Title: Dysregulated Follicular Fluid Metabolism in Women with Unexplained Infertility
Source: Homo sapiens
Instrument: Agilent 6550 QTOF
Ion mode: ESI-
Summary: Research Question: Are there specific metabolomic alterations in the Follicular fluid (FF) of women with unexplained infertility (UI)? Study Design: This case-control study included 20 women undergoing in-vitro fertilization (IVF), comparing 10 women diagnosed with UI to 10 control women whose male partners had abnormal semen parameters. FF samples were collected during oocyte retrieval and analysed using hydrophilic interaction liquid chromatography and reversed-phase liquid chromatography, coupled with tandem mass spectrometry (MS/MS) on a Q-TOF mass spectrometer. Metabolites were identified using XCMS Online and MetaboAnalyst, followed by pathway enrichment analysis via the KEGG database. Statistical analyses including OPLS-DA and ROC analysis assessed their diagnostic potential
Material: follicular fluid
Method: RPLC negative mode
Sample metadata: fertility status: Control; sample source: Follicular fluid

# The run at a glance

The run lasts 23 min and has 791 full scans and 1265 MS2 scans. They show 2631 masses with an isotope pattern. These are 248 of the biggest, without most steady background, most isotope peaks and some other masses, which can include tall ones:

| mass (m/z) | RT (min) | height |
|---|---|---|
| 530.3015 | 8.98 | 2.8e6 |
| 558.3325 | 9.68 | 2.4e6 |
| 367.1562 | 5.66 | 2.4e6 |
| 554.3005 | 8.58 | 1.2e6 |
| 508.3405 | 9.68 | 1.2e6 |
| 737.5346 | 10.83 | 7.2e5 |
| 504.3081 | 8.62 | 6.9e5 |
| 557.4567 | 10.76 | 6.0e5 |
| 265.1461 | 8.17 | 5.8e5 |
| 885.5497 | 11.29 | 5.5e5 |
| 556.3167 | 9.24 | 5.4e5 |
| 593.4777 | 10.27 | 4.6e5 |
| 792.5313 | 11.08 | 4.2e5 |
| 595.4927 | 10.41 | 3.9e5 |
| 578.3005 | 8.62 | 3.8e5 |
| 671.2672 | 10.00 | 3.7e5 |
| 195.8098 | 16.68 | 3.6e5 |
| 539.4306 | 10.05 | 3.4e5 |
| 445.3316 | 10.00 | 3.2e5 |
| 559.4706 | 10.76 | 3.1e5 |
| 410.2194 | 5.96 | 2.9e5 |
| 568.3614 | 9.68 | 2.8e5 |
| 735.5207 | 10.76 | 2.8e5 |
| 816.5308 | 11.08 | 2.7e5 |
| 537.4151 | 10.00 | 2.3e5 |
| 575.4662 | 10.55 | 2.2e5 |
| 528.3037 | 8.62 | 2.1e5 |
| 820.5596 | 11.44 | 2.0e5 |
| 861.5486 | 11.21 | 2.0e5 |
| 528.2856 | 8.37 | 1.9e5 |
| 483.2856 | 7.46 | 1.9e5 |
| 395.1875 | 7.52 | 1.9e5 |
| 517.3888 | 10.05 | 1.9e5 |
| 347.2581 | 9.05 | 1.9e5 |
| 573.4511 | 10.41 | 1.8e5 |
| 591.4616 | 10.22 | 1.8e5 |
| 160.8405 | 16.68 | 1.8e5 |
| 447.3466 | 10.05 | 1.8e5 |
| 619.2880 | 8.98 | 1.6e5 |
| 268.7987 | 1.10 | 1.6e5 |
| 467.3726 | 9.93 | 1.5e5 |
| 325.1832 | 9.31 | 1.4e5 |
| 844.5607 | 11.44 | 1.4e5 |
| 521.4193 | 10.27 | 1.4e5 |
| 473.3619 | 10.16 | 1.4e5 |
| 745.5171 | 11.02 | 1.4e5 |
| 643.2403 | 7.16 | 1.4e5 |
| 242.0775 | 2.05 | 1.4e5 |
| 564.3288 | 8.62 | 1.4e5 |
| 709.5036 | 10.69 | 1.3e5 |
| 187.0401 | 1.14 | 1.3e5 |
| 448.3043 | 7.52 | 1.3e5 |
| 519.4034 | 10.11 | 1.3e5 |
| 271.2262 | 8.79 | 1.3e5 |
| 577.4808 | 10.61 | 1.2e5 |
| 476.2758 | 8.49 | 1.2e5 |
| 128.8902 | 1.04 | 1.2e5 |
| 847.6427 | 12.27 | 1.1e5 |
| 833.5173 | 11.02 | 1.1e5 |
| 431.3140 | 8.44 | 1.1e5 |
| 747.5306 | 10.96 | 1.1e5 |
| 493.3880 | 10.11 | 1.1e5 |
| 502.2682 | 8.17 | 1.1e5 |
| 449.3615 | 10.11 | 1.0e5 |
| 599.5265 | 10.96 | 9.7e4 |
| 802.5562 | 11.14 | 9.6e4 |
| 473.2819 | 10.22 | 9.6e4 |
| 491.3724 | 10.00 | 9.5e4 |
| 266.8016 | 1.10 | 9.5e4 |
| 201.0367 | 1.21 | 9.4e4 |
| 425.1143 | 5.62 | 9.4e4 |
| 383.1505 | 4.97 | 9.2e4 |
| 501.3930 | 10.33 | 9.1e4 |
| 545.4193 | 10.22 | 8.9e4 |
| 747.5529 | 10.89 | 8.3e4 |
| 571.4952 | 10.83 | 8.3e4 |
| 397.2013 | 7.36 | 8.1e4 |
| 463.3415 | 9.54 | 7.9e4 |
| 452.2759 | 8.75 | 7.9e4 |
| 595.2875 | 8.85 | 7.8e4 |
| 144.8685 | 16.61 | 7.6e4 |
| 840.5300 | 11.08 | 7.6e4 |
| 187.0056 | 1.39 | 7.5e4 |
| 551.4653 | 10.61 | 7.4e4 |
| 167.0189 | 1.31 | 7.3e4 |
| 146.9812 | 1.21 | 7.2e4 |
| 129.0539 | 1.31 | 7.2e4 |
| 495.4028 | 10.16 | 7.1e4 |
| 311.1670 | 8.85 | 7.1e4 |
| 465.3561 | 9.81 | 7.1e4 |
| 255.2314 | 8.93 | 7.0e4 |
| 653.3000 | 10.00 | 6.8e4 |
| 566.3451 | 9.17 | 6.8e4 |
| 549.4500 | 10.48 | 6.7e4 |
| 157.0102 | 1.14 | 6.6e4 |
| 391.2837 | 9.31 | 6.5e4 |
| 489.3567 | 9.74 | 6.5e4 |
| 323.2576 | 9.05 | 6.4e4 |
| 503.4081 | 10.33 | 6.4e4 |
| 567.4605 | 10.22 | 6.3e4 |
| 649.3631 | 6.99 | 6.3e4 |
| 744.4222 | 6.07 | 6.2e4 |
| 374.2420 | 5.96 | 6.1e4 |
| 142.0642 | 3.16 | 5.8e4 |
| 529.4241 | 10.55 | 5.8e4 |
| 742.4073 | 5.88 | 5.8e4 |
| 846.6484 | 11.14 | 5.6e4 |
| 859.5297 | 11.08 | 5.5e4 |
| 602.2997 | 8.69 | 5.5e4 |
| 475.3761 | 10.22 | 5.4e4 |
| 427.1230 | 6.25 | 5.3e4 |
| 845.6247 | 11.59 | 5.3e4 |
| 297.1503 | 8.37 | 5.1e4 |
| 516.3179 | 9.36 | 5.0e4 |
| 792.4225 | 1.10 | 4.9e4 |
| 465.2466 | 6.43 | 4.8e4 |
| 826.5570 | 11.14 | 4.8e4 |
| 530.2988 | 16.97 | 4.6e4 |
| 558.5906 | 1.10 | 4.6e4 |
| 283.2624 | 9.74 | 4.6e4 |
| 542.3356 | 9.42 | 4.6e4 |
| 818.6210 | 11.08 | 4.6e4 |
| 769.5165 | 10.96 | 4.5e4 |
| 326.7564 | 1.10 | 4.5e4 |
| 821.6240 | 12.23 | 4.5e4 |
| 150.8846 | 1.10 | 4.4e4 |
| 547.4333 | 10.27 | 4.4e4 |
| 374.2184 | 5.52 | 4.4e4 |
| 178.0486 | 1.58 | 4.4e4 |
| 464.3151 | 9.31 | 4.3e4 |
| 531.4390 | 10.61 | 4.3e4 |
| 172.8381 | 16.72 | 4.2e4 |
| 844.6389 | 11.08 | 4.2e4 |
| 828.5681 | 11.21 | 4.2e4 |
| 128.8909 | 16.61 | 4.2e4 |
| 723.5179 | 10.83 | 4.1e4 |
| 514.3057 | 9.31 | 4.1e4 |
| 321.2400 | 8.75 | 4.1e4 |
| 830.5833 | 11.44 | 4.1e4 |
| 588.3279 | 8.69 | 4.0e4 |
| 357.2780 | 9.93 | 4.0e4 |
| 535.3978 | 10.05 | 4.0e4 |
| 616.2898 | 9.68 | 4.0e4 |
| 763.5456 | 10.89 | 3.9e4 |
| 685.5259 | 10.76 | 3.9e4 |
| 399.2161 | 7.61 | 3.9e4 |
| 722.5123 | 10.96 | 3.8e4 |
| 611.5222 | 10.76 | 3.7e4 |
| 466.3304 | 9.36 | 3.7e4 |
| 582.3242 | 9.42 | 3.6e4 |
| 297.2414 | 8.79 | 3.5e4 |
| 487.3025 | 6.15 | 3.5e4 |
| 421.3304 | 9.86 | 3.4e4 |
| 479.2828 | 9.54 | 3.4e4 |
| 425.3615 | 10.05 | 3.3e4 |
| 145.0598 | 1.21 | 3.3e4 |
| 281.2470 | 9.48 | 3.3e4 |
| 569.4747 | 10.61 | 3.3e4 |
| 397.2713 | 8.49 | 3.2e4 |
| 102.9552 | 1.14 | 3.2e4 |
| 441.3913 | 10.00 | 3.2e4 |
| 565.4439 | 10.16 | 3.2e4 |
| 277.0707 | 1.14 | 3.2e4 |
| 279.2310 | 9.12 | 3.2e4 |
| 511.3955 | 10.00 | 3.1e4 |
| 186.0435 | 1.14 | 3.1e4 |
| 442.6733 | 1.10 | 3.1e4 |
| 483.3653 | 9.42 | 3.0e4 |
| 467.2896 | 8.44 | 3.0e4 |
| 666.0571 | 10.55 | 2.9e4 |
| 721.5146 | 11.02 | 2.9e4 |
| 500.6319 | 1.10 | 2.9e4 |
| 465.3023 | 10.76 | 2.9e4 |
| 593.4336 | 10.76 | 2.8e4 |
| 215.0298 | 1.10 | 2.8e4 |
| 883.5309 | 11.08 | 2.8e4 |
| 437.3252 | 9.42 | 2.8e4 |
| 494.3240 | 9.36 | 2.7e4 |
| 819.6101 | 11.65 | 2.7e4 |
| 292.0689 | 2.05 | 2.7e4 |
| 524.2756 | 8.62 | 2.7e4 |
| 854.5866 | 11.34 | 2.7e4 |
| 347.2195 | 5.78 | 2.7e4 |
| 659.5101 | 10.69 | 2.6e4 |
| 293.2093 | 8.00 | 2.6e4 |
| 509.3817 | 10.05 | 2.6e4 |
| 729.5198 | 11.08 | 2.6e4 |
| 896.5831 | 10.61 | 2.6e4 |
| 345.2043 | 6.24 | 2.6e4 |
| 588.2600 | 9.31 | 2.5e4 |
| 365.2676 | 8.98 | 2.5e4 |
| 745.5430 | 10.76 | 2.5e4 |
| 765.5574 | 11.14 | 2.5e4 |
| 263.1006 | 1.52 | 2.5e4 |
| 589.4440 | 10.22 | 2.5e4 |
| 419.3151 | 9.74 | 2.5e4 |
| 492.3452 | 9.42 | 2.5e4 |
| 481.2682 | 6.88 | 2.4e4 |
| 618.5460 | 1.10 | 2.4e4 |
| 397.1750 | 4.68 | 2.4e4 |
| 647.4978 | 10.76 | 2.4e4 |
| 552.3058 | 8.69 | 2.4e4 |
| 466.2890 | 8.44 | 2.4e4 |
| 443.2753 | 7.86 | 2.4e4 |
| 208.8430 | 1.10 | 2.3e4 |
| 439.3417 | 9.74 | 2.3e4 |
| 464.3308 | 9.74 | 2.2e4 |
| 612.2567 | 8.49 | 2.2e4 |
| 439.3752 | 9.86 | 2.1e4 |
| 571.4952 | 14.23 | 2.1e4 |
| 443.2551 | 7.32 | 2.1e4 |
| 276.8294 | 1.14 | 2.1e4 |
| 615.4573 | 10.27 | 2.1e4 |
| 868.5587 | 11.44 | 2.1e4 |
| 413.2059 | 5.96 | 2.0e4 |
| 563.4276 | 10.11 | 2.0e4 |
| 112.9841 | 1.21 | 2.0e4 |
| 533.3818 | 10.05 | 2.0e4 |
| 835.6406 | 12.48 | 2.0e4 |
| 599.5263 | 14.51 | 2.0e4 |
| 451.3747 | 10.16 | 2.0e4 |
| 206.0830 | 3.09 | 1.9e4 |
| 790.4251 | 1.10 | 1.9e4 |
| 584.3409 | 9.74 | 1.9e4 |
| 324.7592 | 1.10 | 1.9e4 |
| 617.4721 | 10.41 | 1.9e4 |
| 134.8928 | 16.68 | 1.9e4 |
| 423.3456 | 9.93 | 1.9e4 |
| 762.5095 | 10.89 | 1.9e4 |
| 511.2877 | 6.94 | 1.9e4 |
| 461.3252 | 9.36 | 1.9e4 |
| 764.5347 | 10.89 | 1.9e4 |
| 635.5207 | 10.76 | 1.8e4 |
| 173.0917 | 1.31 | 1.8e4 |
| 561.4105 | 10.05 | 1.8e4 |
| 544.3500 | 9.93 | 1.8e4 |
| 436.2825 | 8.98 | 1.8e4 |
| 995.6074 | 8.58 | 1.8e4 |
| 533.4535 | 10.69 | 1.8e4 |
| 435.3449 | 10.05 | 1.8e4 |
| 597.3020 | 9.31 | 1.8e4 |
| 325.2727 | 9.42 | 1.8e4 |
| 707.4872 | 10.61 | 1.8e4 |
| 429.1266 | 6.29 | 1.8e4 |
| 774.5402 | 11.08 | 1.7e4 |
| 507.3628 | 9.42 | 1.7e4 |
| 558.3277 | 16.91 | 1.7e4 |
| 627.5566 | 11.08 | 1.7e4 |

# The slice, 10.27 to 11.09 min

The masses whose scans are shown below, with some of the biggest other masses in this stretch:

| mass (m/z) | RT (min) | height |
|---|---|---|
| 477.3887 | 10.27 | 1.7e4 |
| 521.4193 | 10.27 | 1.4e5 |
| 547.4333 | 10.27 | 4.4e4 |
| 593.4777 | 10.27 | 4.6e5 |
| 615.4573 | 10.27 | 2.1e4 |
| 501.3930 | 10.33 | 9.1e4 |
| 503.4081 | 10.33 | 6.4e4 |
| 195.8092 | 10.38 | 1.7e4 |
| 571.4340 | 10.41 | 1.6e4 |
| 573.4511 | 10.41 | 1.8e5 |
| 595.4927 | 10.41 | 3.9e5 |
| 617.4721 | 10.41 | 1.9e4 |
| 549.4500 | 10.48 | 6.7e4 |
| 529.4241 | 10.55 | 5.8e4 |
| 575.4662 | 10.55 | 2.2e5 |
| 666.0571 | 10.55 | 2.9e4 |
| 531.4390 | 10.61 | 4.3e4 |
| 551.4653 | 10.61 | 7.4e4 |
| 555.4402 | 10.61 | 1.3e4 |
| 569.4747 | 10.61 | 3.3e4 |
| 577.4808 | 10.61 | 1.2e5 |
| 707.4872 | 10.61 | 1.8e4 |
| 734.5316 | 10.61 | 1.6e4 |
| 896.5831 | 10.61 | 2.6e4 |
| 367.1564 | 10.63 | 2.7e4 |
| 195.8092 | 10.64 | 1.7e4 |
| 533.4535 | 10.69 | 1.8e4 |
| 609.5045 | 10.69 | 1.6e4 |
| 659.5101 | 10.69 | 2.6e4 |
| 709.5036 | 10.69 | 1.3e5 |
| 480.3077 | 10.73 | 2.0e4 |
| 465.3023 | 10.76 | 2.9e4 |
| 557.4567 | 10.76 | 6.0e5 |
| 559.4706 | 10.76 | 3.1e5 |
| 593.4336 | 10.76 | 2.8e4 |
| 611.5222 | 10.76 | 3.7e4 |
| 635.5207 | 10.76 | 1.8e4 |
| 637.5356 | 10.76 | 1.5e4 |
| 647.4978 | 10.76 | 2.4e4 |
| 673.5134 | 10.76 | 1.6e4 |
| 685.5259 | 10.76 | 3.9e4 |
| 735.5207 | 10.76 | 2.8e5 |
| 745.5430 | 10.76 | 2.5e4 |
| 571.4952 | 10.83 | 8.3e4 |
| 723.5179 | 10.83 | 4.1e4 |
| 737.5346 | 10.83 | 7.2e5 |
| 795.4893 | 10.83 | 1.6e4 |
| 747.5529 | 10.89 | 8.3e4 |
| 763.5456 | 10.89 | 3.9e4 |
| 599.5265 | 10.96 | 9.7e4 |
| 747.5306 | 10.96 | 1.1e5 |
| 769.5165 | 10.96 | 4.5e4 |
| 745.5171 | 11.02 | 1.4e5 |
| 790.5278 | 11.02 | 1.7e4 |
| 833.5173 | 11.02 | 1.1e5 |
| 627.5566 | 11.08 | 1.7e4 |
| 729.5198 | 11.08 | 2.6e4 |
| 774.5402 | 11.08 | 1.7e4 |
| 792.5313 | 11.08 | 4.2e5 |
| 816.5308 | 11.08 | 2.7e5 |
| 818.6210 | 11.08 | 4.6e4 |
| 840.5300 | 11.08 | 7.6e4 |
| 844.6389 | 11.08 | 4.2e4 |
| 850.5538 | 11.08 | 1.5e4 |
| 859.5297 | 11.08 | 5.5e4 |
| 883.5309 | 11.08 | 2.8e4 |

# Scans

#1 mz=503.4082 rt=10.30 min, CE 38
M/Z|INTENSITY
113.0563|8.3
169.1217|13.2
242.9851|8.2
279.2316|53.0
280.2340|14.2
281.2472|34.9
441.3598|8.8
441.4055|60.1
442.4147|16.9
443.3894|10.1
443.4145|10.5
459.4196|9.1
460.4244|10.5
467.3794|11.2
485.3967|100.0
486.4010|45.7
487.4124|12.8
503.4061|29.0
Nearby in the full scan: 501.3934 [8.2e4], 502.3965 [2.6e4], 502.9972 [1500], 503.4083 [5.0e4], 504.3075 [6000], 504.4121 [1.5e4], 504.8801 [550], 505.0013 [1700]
Best ion formula, uncertain: C32H55O4-.
Assigned peaks: 169.1217 C10H17O2-; 279.2316 C18H31O2-; 281.2472 C18H33O2-; 441.4055 C31H53O-; 442.4147 C31H54O-•; 459.4196 C31H55O2-; 485.3967 C32H53O3-; 503.4061 C32H55O4- precursor

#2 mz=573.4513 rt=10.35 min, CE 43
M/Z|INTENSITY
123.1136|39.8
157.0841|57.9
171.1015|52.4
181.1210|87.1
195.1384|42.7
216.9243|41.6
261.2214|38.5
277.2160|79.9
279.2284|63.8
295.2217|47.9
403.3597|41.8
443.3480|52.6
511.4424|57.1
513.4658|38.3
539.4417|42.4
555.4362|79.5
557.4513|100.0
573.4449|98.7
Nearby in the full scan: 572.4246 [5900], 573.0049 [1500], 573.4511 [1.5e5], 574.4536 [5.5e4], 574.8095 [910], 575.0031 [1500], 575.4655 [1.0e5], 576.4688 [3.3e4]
Best ion formula, uncertain: C36H61O5-. A better scan would help confirm this.

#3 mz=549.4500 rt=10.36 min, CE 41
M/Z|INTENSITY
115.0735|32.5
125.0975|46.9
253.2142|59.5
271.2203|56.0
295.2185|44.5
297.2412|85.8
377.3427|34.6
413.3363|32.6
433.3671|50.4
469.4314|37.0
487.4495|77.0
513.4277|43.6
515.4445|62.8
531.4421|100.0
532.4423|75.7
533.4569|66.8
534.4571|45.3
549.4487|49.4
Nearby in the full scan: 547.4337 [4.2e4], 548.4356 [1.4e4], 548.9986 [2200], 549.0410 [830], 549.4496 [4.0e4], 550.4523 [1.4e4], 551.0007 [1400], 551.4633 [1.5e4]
Best ion formula, uncertain: C33H62N2O2P-. A better scan would help confirm this.

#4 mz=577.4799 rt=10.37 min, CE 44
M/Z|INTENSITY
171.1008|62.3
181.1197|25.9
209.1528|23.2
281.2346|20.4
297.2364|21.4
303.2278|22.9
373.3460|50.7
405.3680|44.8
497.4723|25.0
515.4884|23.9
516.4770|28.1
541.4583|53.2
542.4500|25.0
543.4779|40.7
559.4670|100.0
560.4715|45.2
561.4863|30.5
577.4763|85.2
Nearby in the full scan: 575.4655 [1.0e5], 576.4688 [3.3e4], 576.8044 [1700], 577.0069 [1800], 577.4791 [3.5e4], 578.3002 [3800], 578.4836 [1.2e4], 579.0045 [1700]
Best ion formula, uncertain: C36H65O5-. A better scan would help confirm this.

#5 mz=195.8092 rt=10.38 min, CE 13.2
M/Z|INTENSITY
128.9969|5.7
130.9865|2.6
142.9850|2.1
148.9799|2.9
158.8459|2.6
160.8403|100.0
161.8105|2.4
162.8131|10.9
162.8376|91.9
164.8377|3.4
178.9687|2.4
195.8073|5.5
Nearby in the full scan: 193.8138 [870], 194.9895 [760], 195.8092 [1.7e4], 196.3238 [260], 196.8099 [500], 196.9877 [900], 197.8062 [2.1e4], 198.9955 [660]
Reads as inorganic or metal-containing ion.

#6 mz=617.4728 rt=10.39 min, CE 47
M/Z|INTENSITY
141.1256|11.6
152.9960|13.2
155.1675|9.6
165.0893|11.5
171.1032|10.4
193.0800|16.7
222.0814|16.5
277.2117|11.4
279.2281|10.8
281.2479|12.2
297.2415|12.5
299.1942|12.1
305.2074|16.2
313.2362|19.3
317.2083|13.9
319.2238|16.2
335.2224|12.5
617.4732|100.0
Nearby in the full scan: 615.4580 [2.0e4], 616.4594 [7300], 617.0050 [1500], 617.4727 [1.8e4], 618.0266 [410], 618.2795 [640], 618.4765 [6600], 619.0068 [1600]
The ion is C36H66NaO6-. Another ion of the same compound would help confirm this.

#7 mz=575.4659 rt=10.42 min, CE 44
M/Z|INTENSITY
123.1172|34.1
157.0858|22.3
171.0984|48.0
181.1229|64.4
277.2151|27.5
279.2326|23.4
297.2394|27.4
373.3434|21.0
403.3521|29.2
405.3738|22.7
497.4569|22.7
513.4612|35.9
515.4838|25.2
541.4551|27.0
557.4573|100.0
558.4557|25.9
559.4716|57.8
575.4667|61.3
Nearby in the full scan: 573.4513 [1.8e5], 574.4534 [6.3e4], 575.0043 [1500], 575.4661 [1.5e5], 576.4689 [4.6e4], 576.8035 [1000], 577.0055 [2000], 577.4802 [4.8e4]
Best ion formula, uncertain: C36H63O5-.

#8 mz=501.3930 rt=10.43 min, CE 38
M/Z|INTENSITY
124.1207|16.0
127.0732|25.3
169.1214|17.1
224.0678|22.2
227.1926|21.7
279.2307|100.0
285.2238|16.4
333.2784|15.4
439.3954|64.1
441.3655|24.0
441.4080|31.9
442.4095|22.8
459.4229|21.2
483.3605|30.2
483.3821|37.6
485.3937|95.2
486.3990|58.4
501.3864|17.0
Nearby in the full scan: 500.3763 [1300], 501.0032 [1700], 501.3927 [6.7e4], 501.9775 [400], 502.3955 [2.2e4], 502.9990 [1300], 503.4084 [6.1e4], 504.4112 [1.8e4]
Best ion formula, uncertain: C32H53O4-. Some main peaks are unassigned, so the spectrum may be mixed.

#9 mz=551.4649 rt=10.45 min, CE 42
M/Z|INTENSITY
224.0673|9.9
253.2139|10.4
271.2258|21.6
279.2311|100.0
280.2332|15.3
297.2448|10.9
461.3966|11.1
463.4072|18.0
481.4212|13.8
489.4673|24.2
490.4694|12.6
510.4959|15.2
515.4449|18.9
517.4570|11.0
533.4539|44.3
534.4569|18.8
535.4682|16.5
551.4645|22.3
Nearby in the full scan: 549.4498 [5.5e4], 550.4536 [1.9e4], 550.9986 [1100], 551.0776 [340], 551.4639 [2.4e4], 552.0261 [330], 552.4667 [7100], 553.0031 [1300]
Best ion formula, uncertain: C34H63O5-.
Assigned peaks: 253.2139 C16H29O2-; 271.2258 C16H31O3-; 279.2311 C18H31O2-; 461.3966 C30H53O3-; 481.4212 C30H57O4-; 515.4449 C34H59O3-; 533.4539 C34H61O4-; 551.4645 C34H63O5- precursor

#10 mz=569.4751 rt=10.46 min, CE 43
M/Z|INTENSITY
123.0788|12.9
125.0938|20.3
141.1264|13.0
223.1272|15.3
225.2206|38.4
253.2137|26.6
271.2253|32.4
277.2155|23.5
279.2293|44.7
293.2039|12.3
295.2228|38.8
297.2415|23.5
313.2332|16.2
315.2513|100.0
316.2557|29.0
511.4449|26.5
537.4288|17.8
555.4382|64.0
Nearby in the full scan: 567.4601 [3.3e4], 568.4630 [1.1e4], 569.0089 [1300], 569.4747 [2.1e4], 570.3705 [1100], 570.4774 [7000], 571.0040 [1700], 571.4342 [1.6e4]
Best ion formula, uncertain: C34H65O6-.
Assigned peaks: 141.1264 C9H17O-; 225.2206 C15H29O-; 253.2137 C16H29O2-; 271.2253 C16H31O3-; 277.2155 C18H29O2-; 279.2293 C18H31O2-; 297.2415 C18H33O3-; 315.2513 C18H35O4-

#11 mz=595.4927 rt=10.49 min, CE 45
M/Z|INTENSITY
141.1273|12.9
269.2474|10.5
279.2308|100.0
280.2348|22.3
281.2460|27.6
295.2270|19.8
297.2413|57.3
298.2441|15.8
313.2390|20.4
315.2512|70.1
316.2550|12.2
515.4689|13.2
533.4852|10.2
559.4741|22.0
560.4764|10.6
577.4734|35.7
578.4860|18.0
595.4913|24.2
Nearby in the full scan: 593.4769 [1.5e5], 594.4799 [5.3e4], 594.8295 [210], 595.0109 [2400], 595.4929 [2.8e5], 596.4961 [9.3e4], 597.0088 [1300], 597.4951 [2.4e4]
The ion is C36H67O6-. Likely class: Fatty Acyls. A better scan would help confirm this.
Assigned peaks: 141.1273 C9H17O-; 269.2474 C17H33O2-; 279.2308 C18H31O2-; 281.2460 C18H33O2-; 295.2270 C18H31O3-; 297.2413 C18H33O3-; 315.2512 C18H35O4-; 578.4860 C36H66O5-•; 595.4913 C36H67O6- precursor

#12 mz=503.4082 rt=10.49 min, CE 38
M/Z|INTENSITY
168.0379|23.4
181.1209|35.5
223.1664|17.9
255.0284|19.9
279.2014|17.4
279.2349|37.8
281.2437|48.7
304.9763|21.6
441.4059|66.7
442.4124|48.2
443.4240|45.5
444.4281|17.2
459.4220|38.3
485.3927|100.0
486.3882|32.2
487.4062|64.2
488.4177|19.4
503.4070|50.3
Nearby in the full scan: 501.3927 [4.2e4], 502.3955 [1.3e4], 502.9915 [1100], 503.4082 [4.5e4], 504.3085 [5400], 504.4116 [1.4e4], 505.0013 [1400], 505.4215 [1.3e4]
Best ion formula, uncertain: C32H55O4-. A better scan would help confirm this. Some main peaks are unassigned, so the spectrum may be mixed.

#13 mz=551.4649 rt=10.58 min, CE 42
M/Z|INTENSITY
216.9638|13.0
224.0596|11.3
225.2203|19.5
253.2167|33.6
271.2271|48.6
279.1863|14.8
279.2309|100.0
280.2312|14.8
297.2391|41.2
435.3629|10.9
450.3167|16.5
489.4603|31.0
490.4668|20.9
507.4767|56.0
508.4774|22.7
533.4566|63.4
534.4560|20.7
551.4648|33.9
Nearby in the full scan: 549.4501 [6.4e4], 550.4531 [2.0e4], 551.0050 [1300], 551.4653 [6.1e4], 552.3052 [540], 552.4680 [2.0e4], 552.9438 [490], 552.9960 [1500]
Best ion formula, uncertain: C34H63O5-. A better scan would help confirm this.

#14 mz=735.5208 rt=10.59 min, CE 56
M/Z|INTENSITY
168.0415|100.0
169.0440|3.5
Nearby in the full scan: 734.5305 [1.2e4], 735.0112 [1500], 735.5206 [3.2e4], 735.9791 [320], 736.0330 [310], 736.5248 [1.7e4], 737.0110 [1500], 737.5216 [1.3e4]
A weak lead: SM 34:2;O2, C39H77N2O6P, [M+Cl]-. A better scan would help confirm this.

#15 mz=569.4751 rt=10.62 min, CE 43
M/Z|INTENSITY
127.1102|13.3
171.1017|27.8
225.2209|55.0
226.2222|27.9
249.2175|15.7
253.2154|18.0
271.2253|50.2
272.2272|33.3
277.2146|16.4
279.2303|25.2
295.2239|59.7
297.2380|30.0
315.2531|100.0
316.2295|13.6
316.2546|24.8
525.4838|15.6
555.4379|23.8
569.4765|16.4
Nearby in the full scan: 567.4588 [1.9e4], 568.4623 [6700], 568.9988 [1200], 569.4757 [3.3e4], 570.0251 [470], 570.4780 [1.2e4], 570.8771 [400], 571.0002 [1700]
Best ion formula, uncertain: C34H65O6-.
Assigned peaks: 171.1017 C9H15O3-; 225.2209 C15H29O-; 253.2154 C16H29O2-; 271.2253 C16H31O3-; 277.2146 C18H29O2-; 279.2303 C18H31O2-; 295.2239 C18H31O3-; 315.2531 C18H35O4-; 525.4838 C33H65O4-; 569.4765 C34H65O6- precursor

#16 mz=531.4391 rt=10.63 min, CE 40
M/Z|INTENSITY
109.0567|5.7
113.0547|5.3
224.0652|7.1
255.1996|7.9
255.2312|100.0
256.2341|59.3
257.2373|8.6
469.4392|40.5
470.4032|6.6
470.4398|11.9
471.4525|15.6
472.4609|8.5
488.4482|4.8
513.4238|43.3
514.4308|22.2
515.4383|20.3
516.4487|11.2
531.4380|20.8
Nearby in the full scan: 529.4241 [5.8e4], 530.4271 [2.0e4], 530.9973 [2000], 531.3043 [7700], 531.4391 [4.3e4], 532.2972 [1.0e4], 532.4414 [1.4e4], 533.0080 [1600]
Best ion formula, uncertain: C34H59O4-. A better scan would help confirm this.

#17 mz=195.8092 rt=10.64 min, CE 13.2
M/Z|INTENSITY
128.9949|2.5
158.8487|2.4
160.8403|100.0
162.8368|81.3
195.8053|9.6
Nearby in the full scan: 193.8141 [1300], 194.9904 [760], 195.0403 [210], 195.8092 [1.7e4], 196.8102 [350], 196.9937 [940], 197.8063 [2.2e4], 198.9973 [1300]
Reads as inorganic or metal-containing ion.

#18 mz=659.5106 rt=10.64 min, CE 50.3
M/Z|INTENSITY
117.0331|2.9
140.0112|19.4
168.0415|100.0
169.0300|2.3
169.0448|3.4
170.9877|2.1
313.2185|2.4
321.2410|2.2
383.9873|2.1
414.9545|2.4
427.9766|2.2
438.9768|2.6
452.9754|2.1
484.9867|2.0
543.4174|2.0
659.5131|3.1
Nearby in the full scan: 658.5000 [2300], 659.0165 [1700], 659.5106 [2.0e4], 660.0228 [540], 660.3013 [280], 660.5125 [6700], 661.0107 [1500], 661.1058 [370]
A weak lead: PE-Cer 34:1;O2, C36H73N2O6P, [M-H]-.
Assigned peaks: 140.0112 C2H7NO4P-; 168.0415 C4H11NO4P-; 659.5131 C36H72N2O6P- precursor

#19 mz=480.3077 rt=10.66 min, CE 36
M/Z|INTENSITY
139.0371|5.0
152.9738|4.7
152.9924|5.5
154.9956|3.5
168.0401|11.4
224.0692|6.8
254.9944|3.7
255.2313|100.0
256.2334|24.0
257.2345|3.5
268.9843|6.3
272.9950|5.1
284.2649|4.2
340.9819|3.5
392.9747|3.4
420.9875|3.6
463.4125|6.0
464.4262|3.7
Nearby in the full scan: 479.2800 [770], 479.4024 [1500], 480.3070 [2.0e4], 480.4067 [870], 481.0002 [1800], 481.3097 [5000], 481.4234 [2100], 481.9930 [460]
Best ion formula, uncertain: C23H47NO7P-.
Assigned peaks: 255.2313 C16H31O2-
Possible structures for C23H48NO7P [M-H]- (probability): CCCCCCCCCCCCCCCC(=O)OCC(O)COP(=O)(O)OCCN(C)C: 19%; CCCCCCCCCCCCCCCC(=O)OC(COCC)COP(=O)(O)OCCN: 7%; none of these: 74%

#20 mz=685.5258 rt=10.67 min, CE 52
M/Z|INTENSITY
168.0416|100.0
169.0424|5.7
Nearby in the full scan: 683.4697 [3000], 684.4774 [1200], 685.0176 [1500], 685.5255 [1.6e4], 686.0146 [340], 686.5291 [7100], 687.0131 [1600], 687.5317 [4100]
Probably SM 33:2;O2, C38H75N2O6P, as [M-H]-.
Assigned peaks: 168.0416 C4H11NO4P-

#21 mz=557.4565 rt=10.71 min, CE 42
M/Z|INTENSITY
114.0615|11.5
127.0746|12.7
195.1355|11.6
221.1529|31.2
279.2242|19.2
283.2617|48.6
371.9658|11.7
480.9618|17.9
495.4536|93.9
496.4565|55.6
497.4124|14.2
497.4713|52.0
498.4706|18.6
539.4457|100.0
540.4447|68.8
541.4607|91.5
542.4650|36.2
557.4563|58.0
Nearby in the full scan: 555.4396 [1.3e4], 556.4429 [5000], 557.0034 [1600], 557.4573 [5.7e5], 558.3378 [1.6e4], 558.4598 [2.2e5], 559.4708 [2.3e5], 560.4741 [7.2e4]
Candidate ion formulas, none certain: C36H61O4- 0.59; C33H65O4S- 0.41. Top candidate: [M-H]- of C36H62O4. If C36H61O4-: fragment formulas: 539.4457 C36H59O3-, 495.4536 C35H59O-, 283.2617 C18H35O2-, 221.1529 C14H21O2-, 127.0746 C7H11O2-. Mass differences fit H2O to 539.4457.

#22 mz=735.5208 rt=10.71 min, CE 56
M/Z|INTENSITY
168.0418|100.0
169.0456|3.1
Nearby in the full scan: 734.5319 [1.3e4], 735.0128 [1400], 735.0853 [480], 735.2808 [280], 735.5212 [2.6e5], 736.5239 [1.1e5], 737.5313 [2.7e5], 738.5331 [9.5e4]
A weak lead: SM 34:2;O2, C39H77N2O6P, [M+Cl]-. A better scan would help confirm this.

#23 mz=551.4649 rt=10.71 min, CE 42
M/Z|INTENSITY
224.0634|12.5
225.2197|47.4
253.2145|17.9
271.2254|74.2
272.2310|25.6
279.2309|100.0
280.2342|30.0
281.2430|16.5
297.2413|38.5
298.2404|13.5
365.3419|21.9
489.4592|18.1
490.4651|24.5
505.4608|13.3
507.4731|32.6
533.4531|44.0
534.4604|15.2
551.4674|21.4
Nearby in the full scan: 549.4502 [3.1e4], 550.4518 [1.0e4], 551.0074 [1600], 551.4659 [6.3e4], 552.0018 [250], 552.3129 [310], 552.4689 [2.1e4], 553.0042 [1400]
Best ion formula, uncertain: C34H63O5-.
Assigned peaks: 225.2197 C15H29O-; 253.2145 C16H29O2-; 271.2254 C16H31O3-; 279.2309 C18H31O2-; 297.2413 C18H33O3-; 505.4608 C33H61O3-; 507.4731 C33H63O3-; 533.4531 C34H61O4-; 534.4604 C34H62O4-•; 551.4674 C34H63O5- precursor

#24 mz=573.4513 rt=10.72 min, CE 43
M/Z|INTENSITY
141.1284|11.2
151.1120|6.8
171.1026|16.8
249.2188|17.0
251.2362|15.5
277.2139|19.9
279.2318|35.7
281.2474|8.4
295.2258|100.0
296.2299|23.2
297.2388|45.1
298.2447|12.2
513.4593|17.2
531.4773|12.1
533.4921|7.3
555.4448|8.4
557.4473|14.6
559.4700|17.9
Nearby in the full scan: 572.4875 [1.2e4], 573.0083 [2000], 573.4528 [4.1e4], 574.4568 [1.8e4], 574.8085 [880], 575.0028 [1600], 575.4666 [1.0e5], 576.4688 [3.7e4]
Fragments with one fitting formula: 151.1120 C10H15O-.

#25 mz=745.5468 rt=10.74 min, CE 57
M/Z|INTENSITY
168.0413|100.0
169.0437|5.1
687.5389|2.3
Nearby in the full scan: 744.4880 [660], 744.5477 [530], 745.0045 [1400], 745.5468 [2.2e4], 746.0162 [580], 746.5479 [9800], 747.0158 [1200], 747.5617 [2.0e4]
A weak lead: SM 33:2;O2, C38H75N2O6P, [M+CH3COO]-. Another ion of the same compound would help confirm this.
Assigned peaks: 168.0413 C4H11NO4P-

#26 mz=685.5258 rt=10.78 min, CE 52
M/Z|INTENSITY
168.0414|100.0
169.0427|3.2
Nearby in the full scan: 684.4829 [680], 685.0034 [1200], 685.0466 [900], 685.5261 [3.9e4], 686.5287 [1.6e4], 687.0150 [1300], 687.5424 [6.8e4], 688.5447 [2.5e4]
Elutes with scan 25, and together they fit one molecule, C38H75N2O6P, as [M+CH3COO]- there and [M-H]- here. Probably SM 33:2;O2, C38H75N2O6P, as [M-H]-.
Assigned peaks: 168.0414 C4H11NO4P-

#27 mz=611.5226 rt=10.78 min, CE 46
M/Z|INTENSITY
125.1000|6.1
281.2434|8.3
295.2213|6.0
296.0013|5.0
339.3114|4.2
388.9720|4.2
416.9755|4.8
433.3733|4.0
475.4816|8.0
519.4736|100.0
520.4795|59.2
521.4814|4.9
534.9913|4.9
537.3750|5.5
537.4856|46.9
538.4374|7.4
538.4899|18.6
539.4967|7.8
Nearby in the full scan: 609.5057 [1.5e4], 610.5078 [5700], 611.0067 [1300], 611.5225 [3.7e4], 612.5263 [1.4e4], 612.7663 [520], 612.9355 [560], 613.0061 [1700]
The ion is C37H71O6-.
Assigned peaks: 519.4736 C34H63O3-; 537.4856 C34H65O4-

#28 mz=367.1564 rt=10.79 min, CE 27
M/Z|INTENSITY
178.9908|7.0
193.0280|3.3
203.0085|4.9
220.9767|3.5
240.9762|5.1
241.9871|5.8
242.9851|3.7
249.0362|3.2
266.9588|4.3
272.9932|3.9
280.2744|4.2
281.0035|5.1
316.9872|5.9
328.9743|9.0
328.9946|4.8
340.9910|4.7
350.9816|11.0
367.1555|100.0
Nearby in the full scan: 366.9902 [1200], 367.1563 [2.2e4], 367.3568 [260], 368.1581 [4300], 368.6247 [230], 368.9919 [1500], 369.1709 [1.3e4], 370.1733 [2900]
Best ion formula, uncertain: C19H27O5S-.

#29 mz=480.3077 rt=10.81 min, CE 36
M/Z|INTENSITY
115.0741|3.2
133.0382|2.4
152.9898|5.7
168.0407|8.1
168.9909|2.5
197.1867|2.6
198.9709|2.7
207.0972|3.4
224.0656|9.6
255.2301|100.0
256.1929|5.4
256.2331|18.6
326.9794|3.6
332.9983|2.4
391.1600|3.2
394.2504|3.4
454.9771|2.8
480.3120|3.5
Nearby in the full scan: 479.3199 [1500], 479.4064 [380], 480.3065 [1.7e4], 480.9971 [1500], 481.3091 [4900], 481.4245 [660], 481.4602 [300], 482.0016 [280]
C23H47NO7P-; most likely C23H48NO7P as [M-H]-. No structure assigned. Likely class: Glycerophospholipids. A better scan would help confirm this.
Assigned peaks: 255.2301 C16H31O2-
Possible structures for C23H48NO7P [M-H]- (probability): CCCCCCCCCCCCCCCC(=O)OCC(O)COP(=O)(O)OCCN(C)C: 18%; CCCCCCCCCCCCCCCC(=O)OC(COCC)COP(=O)(O)OCCN: 4%; none of these: 78%

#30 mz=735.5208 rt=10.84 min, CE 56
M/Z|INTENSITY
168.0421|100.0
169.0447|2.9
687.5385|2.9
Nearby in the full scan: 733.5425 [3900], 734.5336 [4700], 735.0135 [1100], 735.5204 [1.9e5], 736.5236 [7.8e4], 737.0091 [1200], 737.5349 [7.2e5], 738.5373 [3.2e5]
A weak lead: SM 34:2;O2, C39H77N2O6P, [M+Cl]-. A better scan would help confirm this.

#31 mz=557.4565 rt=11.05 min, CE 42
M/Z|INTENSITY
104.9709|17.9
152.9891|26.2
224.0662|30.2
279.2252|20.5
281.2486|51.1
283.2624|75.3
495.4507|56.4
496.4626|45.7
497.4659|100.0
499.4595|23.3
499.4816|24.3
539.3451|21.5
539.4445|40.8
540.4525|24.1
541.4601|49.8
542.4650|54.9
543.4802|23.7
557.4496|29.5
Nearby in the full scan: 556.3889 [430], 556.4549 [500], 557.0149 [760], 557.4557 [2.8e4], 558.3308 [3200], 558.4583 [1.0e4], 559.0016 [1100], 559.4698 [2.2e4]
Candidate ion formulas, none certain: C36H61O4- 0.62. Top candidate: [M-H]- of C36H62O4. If C36H61O4-: fragments: 539.4445 C36H59O3-, 495.4507 C35H59O-, 283.2624 C18H35O2-. Mass differences fit H2O to 539.4445.

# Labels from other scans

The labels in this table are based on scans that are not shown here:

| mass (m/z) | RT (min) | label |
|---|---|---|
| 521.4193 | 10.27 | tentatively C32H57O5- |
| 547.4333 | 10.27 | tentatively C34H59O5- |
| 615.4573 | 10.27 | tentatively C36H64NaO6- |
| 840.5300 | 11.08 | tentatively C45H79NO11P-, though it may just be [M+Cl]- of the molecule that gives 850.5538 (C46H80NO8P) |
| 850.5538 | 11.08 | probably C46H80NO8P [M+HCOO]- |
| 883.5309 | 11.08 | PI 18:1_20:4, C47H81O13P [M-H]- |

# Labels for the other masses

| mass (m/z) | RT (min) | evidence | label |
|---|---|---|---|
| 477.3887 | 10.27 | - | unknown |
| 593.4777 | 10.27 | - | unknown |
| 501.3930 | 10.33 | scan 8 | tentatively C32H53O4- (the spectrum may be mixed) |
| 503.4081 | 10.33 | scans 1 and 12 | tentatively C32H55O4- |
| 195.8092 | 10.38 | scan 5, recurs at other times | probably an inorganic or metal-containing ion (perhaps background, or a peak's tail) |
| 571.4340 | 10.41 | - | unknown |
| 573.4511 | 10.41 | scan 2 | tentatively C36H61O5- |
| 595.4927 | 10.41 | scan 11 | probably C36H67O6- |
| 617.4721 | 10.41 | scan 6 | probably C36H66NaO6- |
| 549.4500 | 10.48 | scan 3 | tentatively C33H62N2O2P- |
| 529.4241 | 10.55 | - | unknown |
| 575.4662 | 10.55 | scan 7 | tentatively C36H63O5- |
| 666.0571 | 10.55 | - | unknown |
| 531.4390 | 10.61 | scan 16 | tentatively C34H59O4- |
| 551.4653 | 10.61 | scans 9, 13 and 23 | tentatively C34H63O5- |
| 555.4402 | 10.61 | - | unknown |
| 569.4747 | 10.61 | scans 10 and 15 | tentatively C34H65O6- |
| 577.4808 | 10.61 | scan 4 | tentatively C36H65O5- |
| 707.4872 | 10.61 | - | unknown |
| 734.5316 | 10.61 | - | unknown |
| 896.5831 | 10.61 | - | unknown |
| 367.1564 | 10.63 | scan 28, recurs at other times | tentatively C19H27O5S- (perhaps background, or a peak's tail) |
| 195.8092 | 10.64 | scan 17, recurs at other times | probably an inorganic or metal-containing ion (perhaps background, or a peak's tail) |
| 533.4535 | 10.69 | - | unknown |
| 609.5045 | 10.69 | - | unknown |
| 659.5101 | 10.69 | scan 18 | tentatively PE-Cer 34:1;O2, C36H73N2O6P [M-H]- |
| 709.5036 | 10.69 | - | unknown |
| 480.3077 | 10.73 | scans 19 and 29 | probably C23H48NO7P [M-H]- |
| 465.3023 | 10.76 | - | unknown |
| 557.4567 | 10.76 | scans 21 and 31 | unknown |
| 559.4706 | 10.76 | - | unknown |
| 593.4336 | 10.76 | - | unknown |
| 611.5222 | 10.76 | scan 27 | C37H71O6- |
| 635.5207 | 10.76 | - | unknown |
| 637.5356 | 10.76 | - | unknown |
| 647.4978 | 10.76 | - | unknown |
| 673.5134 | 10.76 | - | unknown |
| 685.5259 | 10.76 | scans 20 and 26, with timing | probably [M-H]- of the molecule that gives 745.5430 (tentatively SM 33:2;O2) |
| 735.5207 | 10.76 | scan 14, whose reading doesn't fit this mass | unknown |
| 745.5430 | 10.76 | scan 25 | tentatively SM 33:2;O2, C38H75N2O6P [M+CH3COO]- |
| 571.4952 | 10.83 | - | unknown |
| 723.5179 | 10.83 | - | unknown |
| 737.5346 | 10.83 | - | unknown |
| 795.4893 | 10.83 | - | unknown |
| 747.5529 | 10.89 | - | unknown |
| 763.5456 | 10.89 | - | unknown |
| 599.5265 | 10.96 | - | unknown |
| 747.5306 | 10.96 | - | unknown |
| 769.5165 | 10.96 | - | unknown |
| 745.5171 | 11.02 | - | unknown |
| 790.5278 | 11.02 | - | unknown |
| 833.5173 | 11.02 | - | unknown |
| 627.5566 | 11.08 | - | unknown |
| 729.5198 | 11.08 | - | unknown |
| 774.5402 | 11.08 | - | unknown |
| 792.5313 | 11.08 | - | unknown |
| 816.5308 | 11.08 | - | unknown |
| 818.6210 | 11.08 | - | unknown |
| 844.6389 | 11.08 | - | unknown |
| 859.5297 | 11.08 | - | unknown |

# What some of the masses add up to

- At 10.76 min, 2 masses probably come from one molecule, tentatively SM 33:2;O2 (C38H75N2O6P): 745.5430 [M+CH3COO]- and 685.5259 [M-H]-.